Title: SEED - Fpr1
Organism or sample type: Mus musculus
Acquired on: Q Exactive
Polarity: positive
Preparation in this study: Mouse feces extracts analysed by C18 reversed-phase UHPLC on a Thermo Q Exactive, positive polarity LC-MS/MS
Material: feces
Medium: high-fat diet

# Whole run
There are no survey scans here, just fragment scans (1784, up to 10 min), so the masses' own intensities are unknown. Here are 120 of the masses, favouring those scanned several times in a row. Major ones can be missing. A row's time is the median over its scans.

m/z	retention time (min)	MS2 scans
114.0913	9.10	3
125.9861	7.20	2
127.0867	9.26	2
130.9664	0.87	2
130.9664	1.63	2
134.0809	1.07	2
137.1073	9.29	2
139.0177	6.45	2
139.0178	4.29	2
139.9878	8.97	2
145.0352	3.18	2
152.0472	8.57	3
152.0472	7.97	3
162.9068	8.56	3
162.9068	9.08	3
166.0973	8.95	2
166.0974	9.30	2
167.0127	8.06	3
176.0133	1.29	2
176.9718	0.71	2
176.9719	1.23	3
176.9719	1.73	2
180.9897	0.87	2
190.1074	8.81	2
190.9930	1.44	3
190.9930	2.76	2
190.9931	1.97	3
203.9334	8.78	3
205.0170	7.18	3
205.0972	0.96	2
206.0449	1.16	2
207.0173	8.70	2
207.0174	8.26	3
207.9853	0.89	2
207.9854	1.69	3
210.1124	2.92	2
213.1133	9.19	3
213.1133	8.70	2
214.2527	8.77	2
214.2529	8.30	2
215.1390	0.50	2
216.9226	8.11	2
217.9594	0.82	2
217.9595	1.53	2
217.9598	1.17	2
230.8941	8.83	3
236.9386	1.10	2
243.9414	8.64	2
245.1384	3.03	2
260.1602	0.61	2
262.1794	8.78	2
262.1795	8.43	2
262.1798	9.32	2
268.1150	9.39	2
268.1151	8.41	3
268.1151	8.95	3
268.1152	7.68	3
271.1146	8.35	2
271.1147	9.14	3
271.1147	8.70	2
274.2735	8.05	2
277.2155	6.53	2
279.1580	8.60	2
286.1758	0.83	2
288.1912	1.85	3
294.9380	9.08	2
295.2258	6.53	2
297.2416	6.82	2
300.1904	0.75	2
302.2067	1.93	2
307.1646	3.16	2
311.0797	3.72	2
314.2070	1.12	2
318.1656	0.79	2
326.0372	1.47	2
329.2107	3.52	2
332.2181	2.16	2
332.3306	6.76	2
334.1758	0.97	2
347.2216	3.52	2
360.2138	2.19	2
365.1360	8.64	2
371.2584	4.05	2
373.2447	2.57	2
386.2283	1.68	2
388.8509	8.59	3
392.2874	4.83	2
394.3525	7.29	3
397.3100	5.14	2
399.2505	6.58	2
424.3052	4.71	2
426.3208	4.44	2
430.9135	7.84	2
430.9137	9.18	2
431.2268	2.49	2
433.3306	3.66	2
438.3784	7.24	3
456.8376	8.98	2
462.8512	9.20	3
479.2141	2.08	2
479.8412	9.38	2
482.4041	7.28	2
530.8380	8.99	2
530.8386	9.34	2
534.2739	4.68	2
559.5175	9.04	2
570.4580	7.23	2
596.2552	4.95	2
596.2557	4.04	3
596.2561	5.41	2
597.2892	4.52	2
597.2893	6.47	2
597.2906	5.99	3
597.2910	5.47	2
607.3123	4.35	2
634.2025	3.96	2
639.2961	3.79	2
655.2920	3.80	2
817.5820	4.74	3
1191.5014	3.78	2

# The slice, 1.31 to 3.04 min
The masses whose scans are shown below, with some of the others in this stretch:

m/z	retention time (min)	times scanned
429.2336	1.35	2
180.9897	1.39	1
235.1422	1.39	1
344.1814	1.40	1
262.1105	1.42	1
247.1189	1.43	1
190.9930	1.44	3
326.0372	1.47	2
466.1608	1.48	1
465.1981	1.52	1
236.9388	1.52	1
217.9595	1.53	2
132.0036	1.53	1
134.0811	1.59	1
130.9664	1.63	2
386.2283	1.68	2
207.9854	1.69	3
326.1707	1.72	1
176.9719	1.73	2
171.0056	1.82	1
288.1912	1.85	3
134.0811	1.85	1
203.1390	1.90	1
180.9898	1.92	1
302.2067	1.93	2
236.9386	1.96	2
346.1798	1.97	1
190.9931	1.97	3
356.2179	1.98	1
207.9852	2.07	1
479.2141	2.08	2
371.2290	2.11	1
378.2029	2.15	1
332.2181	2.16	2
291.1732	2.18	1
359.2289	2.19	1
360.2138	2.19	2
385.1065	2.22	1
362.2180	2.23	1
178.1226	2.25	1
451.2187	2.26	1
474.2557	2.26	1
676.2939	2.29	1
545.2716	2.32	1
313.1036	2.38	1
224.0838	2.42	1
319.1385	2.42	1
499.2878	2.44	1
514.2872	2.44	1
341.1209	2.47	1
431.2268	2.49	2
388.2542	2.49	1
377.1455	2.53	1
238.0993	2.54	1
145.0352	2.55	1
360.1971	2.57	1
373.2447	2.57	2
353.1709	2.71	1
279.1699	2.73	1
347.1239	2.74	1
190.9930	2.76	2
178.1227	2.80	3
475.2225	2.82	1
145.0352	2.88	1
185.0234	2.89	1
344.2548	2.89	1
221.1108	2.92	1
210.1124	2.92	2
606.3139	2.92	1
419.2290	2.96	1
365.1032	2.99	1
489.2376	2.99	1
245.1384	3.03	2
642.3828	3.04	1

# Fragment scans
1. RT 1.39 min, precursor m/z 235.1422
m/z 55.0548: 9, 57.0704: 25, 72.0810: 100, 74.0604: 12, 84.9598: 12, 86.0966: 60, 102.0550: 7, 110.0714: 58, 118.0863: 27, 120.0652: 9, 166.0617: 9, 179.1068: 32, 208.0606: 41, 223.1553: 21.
Small ions: 118.0863 C5H12NO2+, 102.0550 C4H8NO2+, 86.0966 C5H12N+, 74.0604 C3H8NO+, 72.0810 C4H10N+, 57.0704 C4H9+, 55.0548 C4H7+. Commonly read as 86.0966 (leucine or isoleucine immonium), though other structures fit. No confident formula. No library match.

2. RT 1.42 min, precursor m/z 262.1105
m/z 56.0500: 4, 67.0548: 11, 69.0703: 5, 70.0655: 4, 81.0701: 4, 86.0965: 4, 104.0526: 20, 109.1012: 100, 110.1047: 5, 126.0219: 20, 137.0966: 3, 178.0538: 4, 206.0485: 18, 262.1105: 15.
Composition C11H20NO4S+; not identified further.
Assigned peaks: m/z 67.0548 C5H7+; m/z 69.0703 C5H9+; m/z 70.0655 C4H8N+; m/z 86.0965 C5H12N+; m/z 104.0526 C4H10NS+; m/z 109.1012 C8H13+; m/z 126.0219 C2H8NO3S+; m/z 178.0538 C6H12NO3S+ loss of C5H8O; m/z 206.0485 C7H12NO4S+ loss of C4H8; m/z 262.1105 precursor

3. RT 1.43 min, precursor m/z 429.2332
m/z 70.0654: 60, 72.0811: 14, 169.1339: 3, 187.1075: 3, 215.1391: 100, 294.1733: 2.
C19H33N4O7+; most likely C19H32N4O7 as [M+H]+. No structure assigned.
Assigned peaks: m/z 70.0654 C4H8N+; m/z 72.0811 C4H10N+; m/z 215.1391 C10H19N2O3+
Chance of each structure for C19H32N4O7 [M+H]+: CC(C)C(N)C(=O)NC(CC(=O)O)C(=O)N1CCCC1C(=O)NC(C(=O)O)C(C)C (in silico), p=22%; something else, p=78%

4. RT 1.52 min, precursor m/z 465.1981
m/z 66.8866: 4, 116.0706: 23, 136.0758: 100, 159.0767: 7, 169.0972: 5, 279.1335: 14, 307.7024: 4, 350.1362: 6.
C21H29N4O8+; most likely C21H28N4O8 as [M+H]+. No structure assigned.
Assigned peaks: m/z 116.0706 C5H10NO2+; m/z 136.0758 C8H10NO+; m/z 159.0767 C6H11N2O3+; m/z 169.0972 C8H13N2O2+; m/z 279.1335 C14H19N2O4+

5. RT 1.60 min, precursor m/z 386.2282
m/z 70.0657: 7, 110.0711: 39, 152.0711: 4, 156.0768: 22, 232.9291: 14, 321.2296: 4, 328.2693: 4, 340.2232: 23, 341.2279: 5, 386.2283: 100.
Best ion formula, uncertain: C18H32N3O6+.
Assigned peaks: m/z 70.0657 C4H8N+; m/z 110.0711 C5H8N3+; m/z 152.0711 C8H10NO2+; m/z 156.0768 C6H10N3O2+; m/z 340.2232 C17H30N3O4+ loss of CH2O2; m/z 386.2283 precursor

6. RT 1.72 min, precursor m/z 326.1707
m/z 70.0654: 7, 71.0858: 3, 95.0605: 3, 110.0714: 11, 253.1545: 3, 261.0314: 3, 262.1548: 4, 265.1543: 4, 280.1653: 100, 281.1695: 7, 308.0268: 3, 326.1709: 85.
C15H24N3O5+; most likely C15H23N3O5 as [M+H]+. No structure assigned.
Assigned peaks: m/z 70.0654 C4H8N+; m/z 110.0714 C5H8N3+; m/z 280.1653 C14H22N3O3+ loss of CH2O2; m/z 326.1709 precursor

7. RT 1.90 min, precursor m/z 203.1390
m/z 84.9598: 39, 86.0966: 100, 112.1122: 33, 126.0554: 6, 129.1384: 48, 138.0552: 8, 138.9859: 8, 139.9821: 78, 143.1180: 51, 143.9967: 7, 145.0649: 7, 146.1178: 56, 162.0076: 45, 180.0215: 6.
C9H19N2O3+; most likely C9H18N2O3 as [M+H]+. No structure assigned.
Assigned peaks: m/z 86.0966 C5H12N+; m/z 112.1122 C7H14N+ loss of C2H5NO3; m/z 126.0554 C6H8NO2+; m/z 129.1384 C7H17N2+ loss of C2H2O3; m/z 143.1180 C7H15N2O+ loss of C2H4O2; m/z 146.1178 C7H16NO2+ loss of C2H3NO

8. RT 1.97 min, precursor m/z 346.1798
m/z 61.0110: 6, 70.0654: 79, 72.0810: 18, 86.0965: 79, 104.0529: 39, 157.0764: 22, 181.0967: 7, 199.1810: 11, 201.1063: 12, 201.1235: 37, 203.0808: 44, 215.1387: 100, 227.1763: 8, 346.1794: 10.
C15H28N3O4S+; most likely C15H27N3O4S as [M+H]+. No structure assigned.
Assigned peaks: m/z 61.0110 C2H5S+; m/z 70.0654 C4H8N+; m/z 72.0810 C4H10N+; m/z 86.0965 C5H12N+; m/z 104.0529 C4H10NS+; m/z 157.0764 C10H9N2+; m/z 181.0967 C9H13N2O2+; m/z 199.1810 C11H23N2O+; m/z 201.1063 C9H17N2OS+; m/z 201.1235 C9H17N2O3+; m/z 215.1387 C10H19N2O3+; m/z 227.1763 C12H23N2O2+; m/z 346.1794 precursor
Chance of each structure for C15H27N3O4S [M+H]+: Met-Pro-Val, CSCCC(N)C(=O)N1CCCC1C(=O)NC(C(=O)O)C(C)C, p=31%; something else, p=69%

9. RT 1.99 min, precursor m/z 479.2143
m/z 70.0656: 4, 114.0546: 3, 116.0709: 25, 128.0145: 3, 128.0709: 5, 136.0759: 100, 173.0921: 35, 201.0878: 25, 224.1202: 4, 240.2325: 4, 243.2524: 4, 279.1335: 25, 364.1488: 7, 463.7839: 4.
C22H31N4O8+; most likely C22H30N4O8 as [M+H]+. No structure assigned.
Assigned peaks: m/z 70.0656 C4H8N+; m/z 116.0709 C5H10NO2+; m/z 128.0709 C6H10NO2+; m/z 136.0759 C8H10NO+; m/z 173.0921 C7H13N2O3+; m/z 201.0878 C8H13N2O4+; m/z 279.1335 C14H19N2O4+; m/z 364.1488 C17H22N3O6+

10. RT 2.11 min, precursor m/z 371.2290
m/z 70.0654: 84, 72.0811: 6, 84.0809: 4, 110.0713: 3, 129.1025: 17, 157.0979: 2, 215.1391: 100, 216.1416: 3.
C17H31N4O5+; most likely C17H30N4O5 as [M+H]+. No structure assigned.
Assigned peaks: m/z 70.0654 C4H8N+; m/z 72.0811 C4H10N+; m/z 129.1025 C6H13N2O+; m/z 215.1391 C10H19N2O3+
Chance of each structure for C17H30N4O5 [M+H]+: CC(C)C(NC(=O)C1CCCN1C(=O)C(NC(=O)CN)C(C)C)C(=O)O (in silico), p=21%; something else, p=79%

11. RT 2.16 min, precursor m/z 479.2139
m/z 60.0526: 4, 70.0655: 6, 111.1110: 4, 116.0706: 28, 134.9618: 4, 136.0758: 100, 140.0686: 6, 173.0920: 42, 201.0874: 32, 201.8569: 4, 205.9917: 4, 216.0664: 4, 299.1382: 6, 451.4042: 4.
C22H31N4O8+; most likely C22H30N4O8 as [M+H]+. No structure assigned.
Assigned peaks: m/z 70.0655 C4H8N+; m/z 116.0706 C5H10NO2+; m/z 136.0758 C8H10NO+; m/z 173.0920 C7H13N2O3+; m/z 201.0874 C8H13N2O4+; m/z 299.1382 C17H19N2O3+

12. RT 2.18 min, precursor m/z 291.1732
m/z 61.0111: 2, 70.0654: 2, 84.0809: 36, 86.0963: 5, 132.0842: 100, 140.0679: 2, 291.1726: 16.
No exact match. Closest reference: Met-Leu, CSCCC(N)C(=O)NC(CC(C)C)C(=O)O ([M+H]+ 263.1424), shifted by +28.0313 (+C2H4). 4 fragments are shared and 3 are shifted. Ion C13H27N2O3S+, neutral C13H26N2O3S. The formula is firmer than the structure.
Assigned peaks: m/z 61.0111 C2H5S+; m/z 70.0654 C4H8N+; m/z 84.0809 C5H10N+; m/z 86.0963 C5H12N+; m/z 132.0842 C6H14NS+; m/z 291.1726 precursor

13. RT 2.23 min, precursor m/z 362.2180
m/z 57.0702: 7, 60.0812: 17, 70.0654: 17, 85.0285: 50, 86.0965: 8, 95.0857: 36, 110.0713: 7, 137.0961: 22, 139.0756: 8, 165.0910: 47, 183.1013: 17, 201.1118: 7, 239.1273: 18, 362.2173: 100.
[M+H]+ of CAR 10:1;O3, C17H31NO7.
Assigned peaks: m/z 57.0702 C4H9+; m/z 60.0812 C3H10N+; m/z 70.0654 C4H8N+; m/z 85.0285 C4H5O2+; m/z 86.0965 C5H12N+; m/z 95.0857 C7H11+; m/z 137.0961 C9H13O+; m/z 139.0756 C8H11O2+; m/z 165.0910 C10H13O2+; m/z 183.1013 C10H15O3+; m/z 201.1118 C10H17O4+; m/z 362.2173 precursor

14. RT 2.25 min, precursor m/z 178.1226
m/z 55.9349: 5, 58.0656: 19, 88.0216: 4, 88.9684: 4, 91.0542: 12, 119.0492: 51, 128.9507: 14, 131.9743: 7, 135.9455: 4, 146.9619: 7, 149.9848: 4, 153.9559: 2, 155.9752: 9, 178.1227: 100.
Composition C11H16NO+; not identified further.
Assigned peaks: m/z 58.0656 C3H8N+; m/z 91.0542 C7H7+ loss of C4H9NO; m/z 119.0492 C8H7O+ loss of C3H9N; m/z 178.1227 precursor
Chance of each structure for C11H16NO [M]+: (2-formylphenyl)methyl-trimethylazanium, C[N+](C)(C)Cc1ccccc1C=O, p=28%; trimethyl(phenacyl)azanium, C[N+](C)(C)CC(=O)c1ccccc1, p=17%; (3-formylphenyl)methyl-trimethylazanium, C[N+](C)(C)Cc1cccc(C=O)c1, p=11%; (4-formylphenyl)methyl-trimethylazanium, C[N+](C)(C)Cc1ccc(C=O)cc1, p=7%; something else, p=37%

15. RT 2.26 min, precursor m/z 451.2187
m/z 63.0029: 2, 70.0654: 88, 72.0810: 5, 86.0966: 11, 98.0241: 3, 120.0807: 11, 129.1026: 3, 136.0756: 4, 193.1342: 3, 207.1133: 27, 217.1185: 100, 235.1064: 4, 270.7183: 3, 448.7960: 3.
C21H31N4O7+; most likely C21H30N4O7 as [M+H]+. No structure assigned.
Assigned peaks: m/z 70.0654 C4H8N+; m/z 72.0810 C4H10N+; m/z 86.0966 C5H12N+; m/z 120.0807 C8H10N+; m/z 136.0756 C8H10NO+; m/z 207.1133 C11H15N2O2+; m/z 217.1185 C9H17N2O4+
Chance of each structure for C21H30N4O7 [M+H]+: CC(O)C(NC(=O)C1CCCN1C(=O)C(Cc1ccccc1)NC(=O)C(N)CO)C(=O)O (in silico), p=22%; something else, p=78%

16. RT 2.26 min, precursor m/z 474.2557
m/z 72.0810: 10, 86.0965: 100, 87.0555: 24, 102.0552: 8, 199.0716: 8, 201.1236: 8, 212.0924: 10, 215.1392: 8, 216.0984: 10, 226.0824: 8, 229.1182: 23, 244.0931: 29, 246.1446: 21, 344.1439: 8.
C20H36N5O8+; most likely C20H35N5O8 as [M+H]+. No structure assigned.
Assigned peaks: m/z 72.0810 C4H10N+; m/z 86.0965 C5H12N+; m/z 87.0555 C3H7N2O+; m/z 102.0552 C4H8NO2+; m/z 199.0716 C8H11N2O4+; m/z 201.1236 C9H17N2O3+; m/z 215.1392 C10H19N2O3+; m/z 216.0984 C8H14N3O4+; m/z 226.0824 C9H12N3O4+; m/z 229.1182 C10H17N2O4+; m/z 244.0931 C9H14N3O5+; m/z 246.1446 C10H20N3O4+; m/z 344.1439 C14H22N3O7+
Chance of each structure for C20H35N5O8 [M+H]+: CC(C)CC(NC(=O)C(CCC(=O)O)NC(=O)C(N)CC(N)=O)C(=O)NC(C(=O)O)C(C)C (in silico), p=10%; CCC(C)C(NC(=O)C(CCC(=O)O)NC(=O)C(N)CC(N)=O)C(=O)NC(C(=O)O)C(C)C (in silico), p=3%; something else, p=87%

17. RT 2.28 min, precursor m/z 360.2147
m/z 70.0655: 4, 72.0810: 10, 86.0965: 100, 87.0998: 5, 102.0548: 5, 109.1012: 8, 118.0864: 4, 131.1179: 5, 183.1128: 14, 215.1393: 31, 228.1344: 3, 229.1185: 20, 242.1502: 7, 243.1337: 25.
C16H30N3O6+; most likely C16H29N3O6 as [M+H]+. No structure assigned.
Assigned peaks: m/z 72.0810 C4H10N+; m/z 86.0965 C5H12N+; m/z 102.0548 C4H8NO2+; m/z 109.1012 C8H13+; m/z 118.0864 C5H12NO2+; m/z 131.1179 C6H15N2O+; m/z 183.1128 C9H15N2O2+; m/z 215.1393 C10H19N2O3+; m/z 229.1185 C10H17N2O4+; m/z 242.1502 C11H20N3O3+; m/z 243.1337 C11H19N2O4+
Chance of each structure for C16H29N3O6 [M+H]+: Ile-Glu-Val, CCC(C)C(N)C(=O)NC(CCC(=O)O)C(=O)NC(C(=O)O)C(C)C, p=43%; Leu-Glu-Val, CC(C)CC(N)C(=O)NC(CCC(=O)O)C(=O)NC(C(=O)O)C(C)C, p=9%; something else, p=48%

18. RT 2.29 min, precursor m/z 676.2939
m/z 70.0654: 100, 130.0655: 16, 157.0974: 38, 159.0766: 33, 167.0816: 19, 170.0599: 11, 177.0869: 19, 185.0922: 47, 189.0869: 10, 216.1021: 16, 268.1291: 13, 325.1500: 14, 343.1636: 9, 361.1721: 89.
C30H42N7O11+; most likely C30H41N7O11 as [M+H]+. No structure assigned.
Assigned peaks: m/z 70.0654 C4H8N+; m/z 130.0655 C9H8N+; m/z 157.0974 C7H13N2O2+; m/z 159.0766 C6H11N2O3+; m/z 167.0816 C8H11N2O2+; m/z 170.0599 C11H8NO+; m/z 177.0869 C6H13N2O4+; m/z 185.0922 C8H13N2O3+; m/z 189.0869 C7H13N2O4+; m/z 216.1021 C13H14NO2+; m/z 268.1291 C12H18N3O4+; m/z 361.1721 C14H25N4O7+

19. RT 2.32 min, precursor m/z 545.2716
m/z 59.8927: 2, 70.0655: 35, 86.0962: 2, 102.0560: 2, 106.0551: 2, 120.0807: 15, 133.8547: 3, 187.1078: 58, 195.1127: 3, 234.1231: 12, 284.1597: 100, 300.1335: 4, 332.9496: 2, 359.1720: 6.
C26H37N6O7+; most likely C26H36N6O7 as [M+H]+. No structure assigned.
Assigned peaks: m/z 70.0655 C4H8N+; m/z 120.0807 C8H10N+; m/z 187.1078 C8H15N2O3+; m/z 234.1231 C12H16N3O2+; m/z 284.1597 C13H22N3O4+; m/z 359.1720 C18H23N4O4+
Chance of each structure for C26H36N6O7 [M+H]+: CC(NC(=O)C1CCCN1C(=O)C1CCCN1C(=O)C(Cc1ccccc1)NC(=O)C(N)CC(N)=O)C(=O)O (in silico), p=22%; something else, p=78%

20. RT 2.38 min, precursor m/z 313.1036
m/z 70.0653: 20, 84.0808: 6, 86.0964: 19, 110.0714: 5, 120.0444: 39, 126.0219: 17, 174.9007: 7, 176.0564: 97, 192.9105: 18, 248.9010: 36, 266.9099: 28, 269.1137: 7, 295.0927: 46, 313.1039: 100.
[M+H]+ of C14H12N6O3. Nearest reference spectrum Pteroic acid, Nc1nc(=O)c2nc(CNc3ccc(C(=O)O)cc3)cnc2[nH]1; the fit is partial, so an isomer is as likely.
Assigned peaks: m/z 120.0444 C7H6NO+; m/z 176.0564 C7H6N5O+; m/z 269.1137 C13H13N6O+ loss of CO2; m/z 295.0927 C14H11N6O2+ loss of H2O; m/z 313.1039 precursor

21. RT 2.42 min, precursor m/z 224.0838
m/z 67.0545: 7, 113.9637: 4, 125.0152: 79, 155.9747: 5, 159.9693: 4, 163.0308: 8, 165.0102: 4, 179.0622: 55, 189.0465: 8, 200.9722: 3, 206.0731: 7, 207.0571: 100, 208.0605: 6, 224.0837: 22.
Composition C12H15ClNO+; not identified further. Likely class: Benzene and substituted derivatives.
Assigned peaks: m/z 67.0545 C5H7+; m/z 125.0152 C7H6Cl+ loss of C5H9NO; m/z 163.0308 C10H8Cl+ loss of C2H7NO; m/z 179.0622 C11H12Cl+ loss of CH3NO; m/z 189.0465 C12H10Cl+ loss of H2O + NH3; m/z 206.0731 C12H13ClN+ loss of H2O; m/z 207.0571 C12H12ClO+ loss of NH3; m/z 224.0837 precursor

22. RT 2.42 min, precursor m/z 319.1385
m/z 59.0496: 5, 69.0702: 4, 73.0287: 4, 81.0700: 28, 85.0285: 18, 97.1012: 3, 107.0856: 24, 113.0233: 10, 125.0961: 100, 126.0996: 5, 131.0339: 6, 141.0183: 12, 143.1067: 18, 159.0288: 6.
Composition C14H23O8+; not identified further.
Assigned peaks: m/z 59.0496 C3H7O+; m/z 73.0287 C3H5O2+; m/z 81.0700 C6H9+; m/z 85.0285 C4H5O2+; m/z 107.0856 C8H11+; m/z 113.0233 C5H5O3+; m/z 125.0961 C8H13O+; m/z 131.0339 C5H7O4+; m/z 141.0183 C6H5O4+; m/z 143.1067 C8H15O2+; m/z 159.0288 C6H7O5+

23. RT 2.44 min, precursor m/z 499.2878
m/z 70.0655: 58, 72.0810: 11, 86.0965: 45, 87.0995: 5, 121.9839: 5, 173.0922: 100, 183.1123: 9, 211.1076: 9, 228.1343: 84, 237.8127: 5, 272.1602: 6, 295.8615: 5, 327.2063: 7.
C22H39N6O7+; most likely C22H38N6O7 as [M+H]+. No structure assigned.
Assigned peaks: m/z 70.0655 C4H8N+; m/z 72.0810 C4H10N+; m/z 86.0965 C5H12N+; m/z 173.0922 C7H13N2O3+; m/z 183.1123 C9H15N2O2+; m/z 211.1076 C10H15N2O3+; m/z 228.1343 C10H18N3O3+; m/z 272.1602 C12H22N3O4+; m/z 327.2063 C20H27N2O2+

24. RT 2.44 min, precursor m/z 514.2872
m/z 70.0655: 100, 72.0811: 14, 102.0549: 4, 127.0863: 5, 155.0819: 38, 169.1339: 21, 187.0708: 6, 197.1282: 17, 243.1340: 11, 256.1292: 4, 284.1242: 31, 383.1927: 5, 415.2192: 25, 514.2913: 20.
C23H40N5O8+; most likely C23H39N5O8 as [M+H]+. No structure assigned.
Assigned peaks: m/z 70.0655 C4H8N+; m/z 72.0811 C4H10N+; m/z 127.0863 C6H11N2O+; m/z 155.0819 C7H11N2O2+; m/z 169.1339 C9H17N2O+; m/z 187.0708 C7H11N2O4+; m/z 197.1282 C10H17N2O2+; m/z 243.1340 C11H19N2O4+; m/z 284.1242 C12H18N3O5+; m/z 383.1927 C17H27N4O6+; m/z 415.2192 C18H31N4O7+ loss of C5H9NO; m/z 514.2913 precursor
Chance of each structure for C23H39N5O8 [M+H]+: CC(C)CC(NC(=O)C(CCC(=O)O)NC(=O)CNC(=O)C1CCCN1C(=O)C(N)C(C)C)C(=O)O (in silico), p=9%; CCC(C)C(NC(=O)C(CCC(=O)O)NC(=O)CNC(=O)C1CCCN1C(=O)C(N)C(C)C)C(=O)O (in silico), p=4%; something else, p=87%

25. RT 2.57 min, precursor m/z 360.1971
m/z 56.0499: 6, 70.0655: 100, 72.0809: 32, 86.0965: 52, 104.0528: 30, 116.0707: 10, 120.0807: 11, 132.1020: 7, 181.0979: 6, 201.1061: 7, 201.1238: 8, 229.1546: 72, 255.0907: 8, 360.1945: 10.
C16H30N3O4S+; most likely C16H29N3O4S as [M+H]+. No structure assigned.
Assigned peaks: m/z 56.0499 C3H6N+; m/z 70.0655 C4H8N+; m/z 72.0809 C4H10N+; m/z 86.0965 C5H12N+; m/z 104.0528 C4H10NS+; m/z 116.0707 C5H10NO2+; m/z 120.0807 C8H10N+; m/z 132.1020 C6H14NO2+; m/z 181.0979 C9H13N2O2+; m/z 201.1061 C9H17N2OS+; m/z 201.1238 C9H17N2O3+; m/z 229.1546 C11H21N2O3+; m/z 360.1945 precursor
Chance of each structure for C16H29N3O4S [M+H]+: Met-Pro-Leu, CSCCC(N)C(=O)N1CCCC1C(=O)NC(CC(C)C)C(=O)O, p=20%; Met-Pro-Ile, CCC(C)C(NC(=O)C1CCCN1C(=O)C(N)CCSC)C(=O)O, p=17%; something else, p=63%

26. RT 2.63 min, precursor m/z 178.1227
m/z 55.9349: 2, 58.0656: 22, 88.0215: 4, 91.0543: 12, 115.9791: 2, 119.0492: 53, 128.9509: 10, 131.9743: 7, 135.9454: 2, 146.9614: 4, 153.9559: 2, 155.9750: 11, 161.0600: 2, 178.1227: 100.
Composition C11H16NO+; not identified further.
Assigned peaks: m/z 58.0656 C3H8N+; m/z 91.0543 C7H7+ loss of C4H9NO; m/z 119.0492 C8H7O+ loss of C3H9N; m/z 178.1227 precursor
Chance of each structure for C11H16NO [M]+: (2-formylphenyl)methyl-trimethylazanium, C[N+](C)(C)Cc1ccccc1C=O, p=28%; trimethyl(phenacyl)azanium, C[N+](C)(C)CC(=O)c1ccccc1, p=17%; (3-formylphenyl)methyl-trimethylazanium, C[N+](C)(C)Cc1cccc(C=O)c1, p=11%; (4-formylphenyl)methyl-trimethylazanium, C[N+](C)(C)Cc1ccc(C=O)cc1, p=7%; something else, p=37%

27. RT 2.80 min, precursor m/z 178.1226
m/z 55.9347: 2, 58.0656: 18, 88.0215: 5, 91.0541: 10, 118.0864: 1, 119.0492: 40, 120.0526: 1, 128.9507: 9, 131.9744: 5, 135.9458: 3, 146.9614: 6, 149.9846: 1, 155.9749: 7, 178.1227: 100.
Composition C11H16NO+; not identified further.
Assigned peaks: m/z 58.0656 C3H8N+; m/z 91.0541 C7H7+ loss of C4H9NO; m/z 119.0492 C8H7O+ loss of C3H9N; m/z 178.1227 precursor
Chance of each structure for C11H16NO [M]+: (2-formylphenyl)methyl-trimethylazanium, C[N+](C)(C)Cc1ccccc1C=O, p=28%; trimethyl(phenacyl)azanium, C[N+](C)(C)CC(=O)c1ccccc1, p=17%; (3-formylphenyl)methyl-trimethylazanium, C[N+](C)(C)Cc1cccc(C=O)c1, p=11%; (4-formylphenyl)methyl-trimethylazanium, C[N+](C)(C)Cc1ccc(C=O)cc1, p=7%; something else, p=37%

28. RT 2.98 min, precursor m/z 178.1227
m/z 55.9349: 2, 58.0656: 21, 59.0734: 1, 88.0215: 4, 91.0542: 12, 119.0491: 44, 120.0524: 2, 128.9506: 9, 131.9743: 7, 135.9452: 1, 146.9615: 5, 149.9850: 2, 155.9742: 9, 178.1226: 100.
Composition C11H16NO+; not identified further.
Assigned peaks: m/z 58.0656 C3H8N+; m/z 91.0542 C7H7+ loss of C4H9NO; m/z 119.0491 C8H7O+ loss of C3H9N; m/z 178.1226 precursor
Chance of each structure for C11H16NO [M]+: (2-formylphenyl)methyl-trimethylazanium, C[N+](C)(C)Cc1ccccc1C=O, p=28%; trimethyl(phenacyl)azanium, C[N+](C)(C)CC(=O)c1ccccc1, p=17%; (3-formylphenyl)methyl-trimethylazanium, C[N+](C)(C)Cc1cccc(C=O)c1, p=11%; (4-formylphenyl)methyl-trimethylazanium, C[N+](C)(C)Cc1ccc(C=O)cc1, p=7%; something else, p=37%

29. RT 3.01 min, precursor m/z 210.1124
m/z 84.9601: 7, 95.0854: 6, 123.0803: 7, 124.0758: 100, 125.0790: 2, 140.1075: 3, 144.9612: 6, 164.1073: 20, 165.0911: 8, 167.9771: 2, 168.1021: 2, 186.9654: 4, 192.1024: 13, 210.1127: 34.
C11H16NO3+; most likely C11H15NO3 as [M+H]+. No structure assigned.
Assigned peaks: m/z 95.0854 C7H11+; m/z 123.0803 C8H11O+ loss of C3H5NO2; m/z 124.0758 C7H10NO+ loss of C4H6O2; m/z 164.1073 C10H14NO+ loss of CH2O2; m/z 165.0911 C10H13O2+ loss of CH3NO; m/z 192.1024 C11H14NO2+ loss of H2O; m/z 210.1127 precursor

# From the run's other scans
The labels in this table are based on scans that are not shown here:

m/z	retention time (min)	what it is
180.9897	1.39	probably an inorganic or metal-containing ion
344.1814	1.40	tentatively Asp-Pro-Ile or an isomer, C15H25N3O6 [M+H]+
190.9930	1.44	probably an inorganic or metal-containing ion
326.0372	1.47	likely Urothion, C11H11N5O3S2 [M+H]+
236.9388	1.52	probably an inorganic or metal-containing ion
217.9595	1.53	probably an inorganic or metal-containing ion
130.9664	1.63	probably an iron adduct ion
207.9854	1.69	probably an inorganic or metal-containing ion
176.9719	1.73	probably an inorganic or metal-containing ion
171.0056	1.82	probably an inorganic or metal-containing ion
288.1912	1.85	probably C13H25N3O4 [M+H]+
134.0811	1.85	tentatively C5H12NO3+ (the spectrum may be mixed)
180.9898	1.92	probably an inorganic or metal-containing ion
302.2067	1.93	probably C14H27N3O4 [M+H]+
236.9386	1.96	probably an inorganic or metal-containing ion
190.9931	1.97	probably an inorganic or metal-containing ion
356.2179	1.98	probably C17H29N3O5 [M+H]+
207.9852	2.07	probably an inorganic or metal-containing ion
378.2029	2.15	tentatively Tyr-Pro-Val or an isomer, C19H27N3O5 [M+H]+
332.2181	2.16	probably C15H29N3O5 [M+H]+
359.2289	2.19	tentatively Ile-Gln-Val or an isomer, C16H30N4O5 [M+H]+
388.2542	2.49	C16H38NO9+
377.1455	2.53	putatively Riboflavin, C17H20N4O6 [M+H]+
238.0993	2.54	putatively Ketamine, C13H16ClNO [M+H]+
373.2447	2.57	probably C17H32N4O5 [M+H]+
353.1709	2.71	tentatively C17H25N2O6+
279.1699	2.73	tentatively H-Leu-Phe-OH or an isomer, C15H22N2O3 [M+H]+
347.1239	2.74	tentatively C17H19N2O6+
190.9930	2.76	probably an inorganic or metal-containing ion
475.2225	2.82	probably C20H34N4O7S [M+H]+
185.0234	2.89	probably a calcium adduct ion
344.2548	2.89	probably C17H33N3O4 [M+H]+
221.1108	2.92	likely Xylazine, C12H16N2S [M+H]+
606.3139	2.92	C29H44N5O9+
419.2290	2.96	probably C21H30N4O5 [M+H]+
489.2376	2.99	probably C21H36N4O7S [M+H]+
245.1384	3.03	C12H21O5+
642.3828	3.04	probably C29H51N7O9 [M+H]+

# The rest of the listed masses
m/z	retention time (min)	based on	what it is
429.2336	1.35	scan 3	probably C19H32N4O7 [M+H]+
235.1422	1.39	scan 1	unknown
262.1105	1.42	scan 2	C11H20NO4S+
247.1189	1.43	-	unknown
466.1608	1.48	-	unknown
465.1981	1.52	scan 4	probably C21H28N4O8 [M+H]+
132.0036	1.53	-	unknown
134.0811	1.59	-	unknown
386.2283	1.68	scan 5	tentatively C18H32N3O6+
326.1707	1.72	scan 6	probably C15H23N3O5 [M+H]+
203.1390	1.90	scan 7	probably C9H18N2O3 [M+H]+
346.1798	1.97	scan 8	probably C15H27N3O4S [M+H]+
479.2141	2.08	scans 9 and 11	probably C22H30N4O8 [M+H]+
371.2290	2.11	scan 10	probably C17H30N4O5 [M+H]+
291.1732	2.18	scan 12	probably C13H26N2O3S [M+H]+
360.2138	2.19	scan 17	probably C16H29N3O6 [M+H]+
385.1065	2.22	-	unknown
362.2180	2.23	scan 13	CAR 10:1;O3, C17H31NO7 [M+H]+
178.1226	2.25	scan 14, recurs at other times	C11H16NO+ (perhaps background, or a peak's tail)
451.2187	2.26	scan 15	probably C21H30N4O7 [M+H]+
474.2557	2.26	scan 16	probably C20H35N5O8 [M+H]+
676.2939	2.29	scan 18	probably C30H41N7O11 [M+H]+
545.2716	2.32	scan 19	probably C26H36N6O7 [M+H]+
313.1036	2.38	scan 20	tentatively Pteroic acid or an isomer, C14H12N6O3 [M+H]+
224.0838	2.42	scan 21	C12H15ClNO+
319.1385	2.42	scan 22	C14H23O8+
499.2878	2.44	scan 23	probably C22H38N6O7 [M+H]+
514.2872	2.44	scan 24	probably C23H39N5O8 [M+H]+
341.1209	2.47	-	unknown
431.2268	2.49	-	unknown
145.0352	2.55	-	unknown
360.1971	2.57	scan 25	probably C16H29N3O4S [M+H]+
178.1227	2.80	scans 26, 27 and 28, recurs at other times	C11H16NO+ (perhaps background, or a peak's tail)
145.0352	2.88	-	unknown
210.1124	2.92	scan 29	probably C11H15NO3 [M+H]+
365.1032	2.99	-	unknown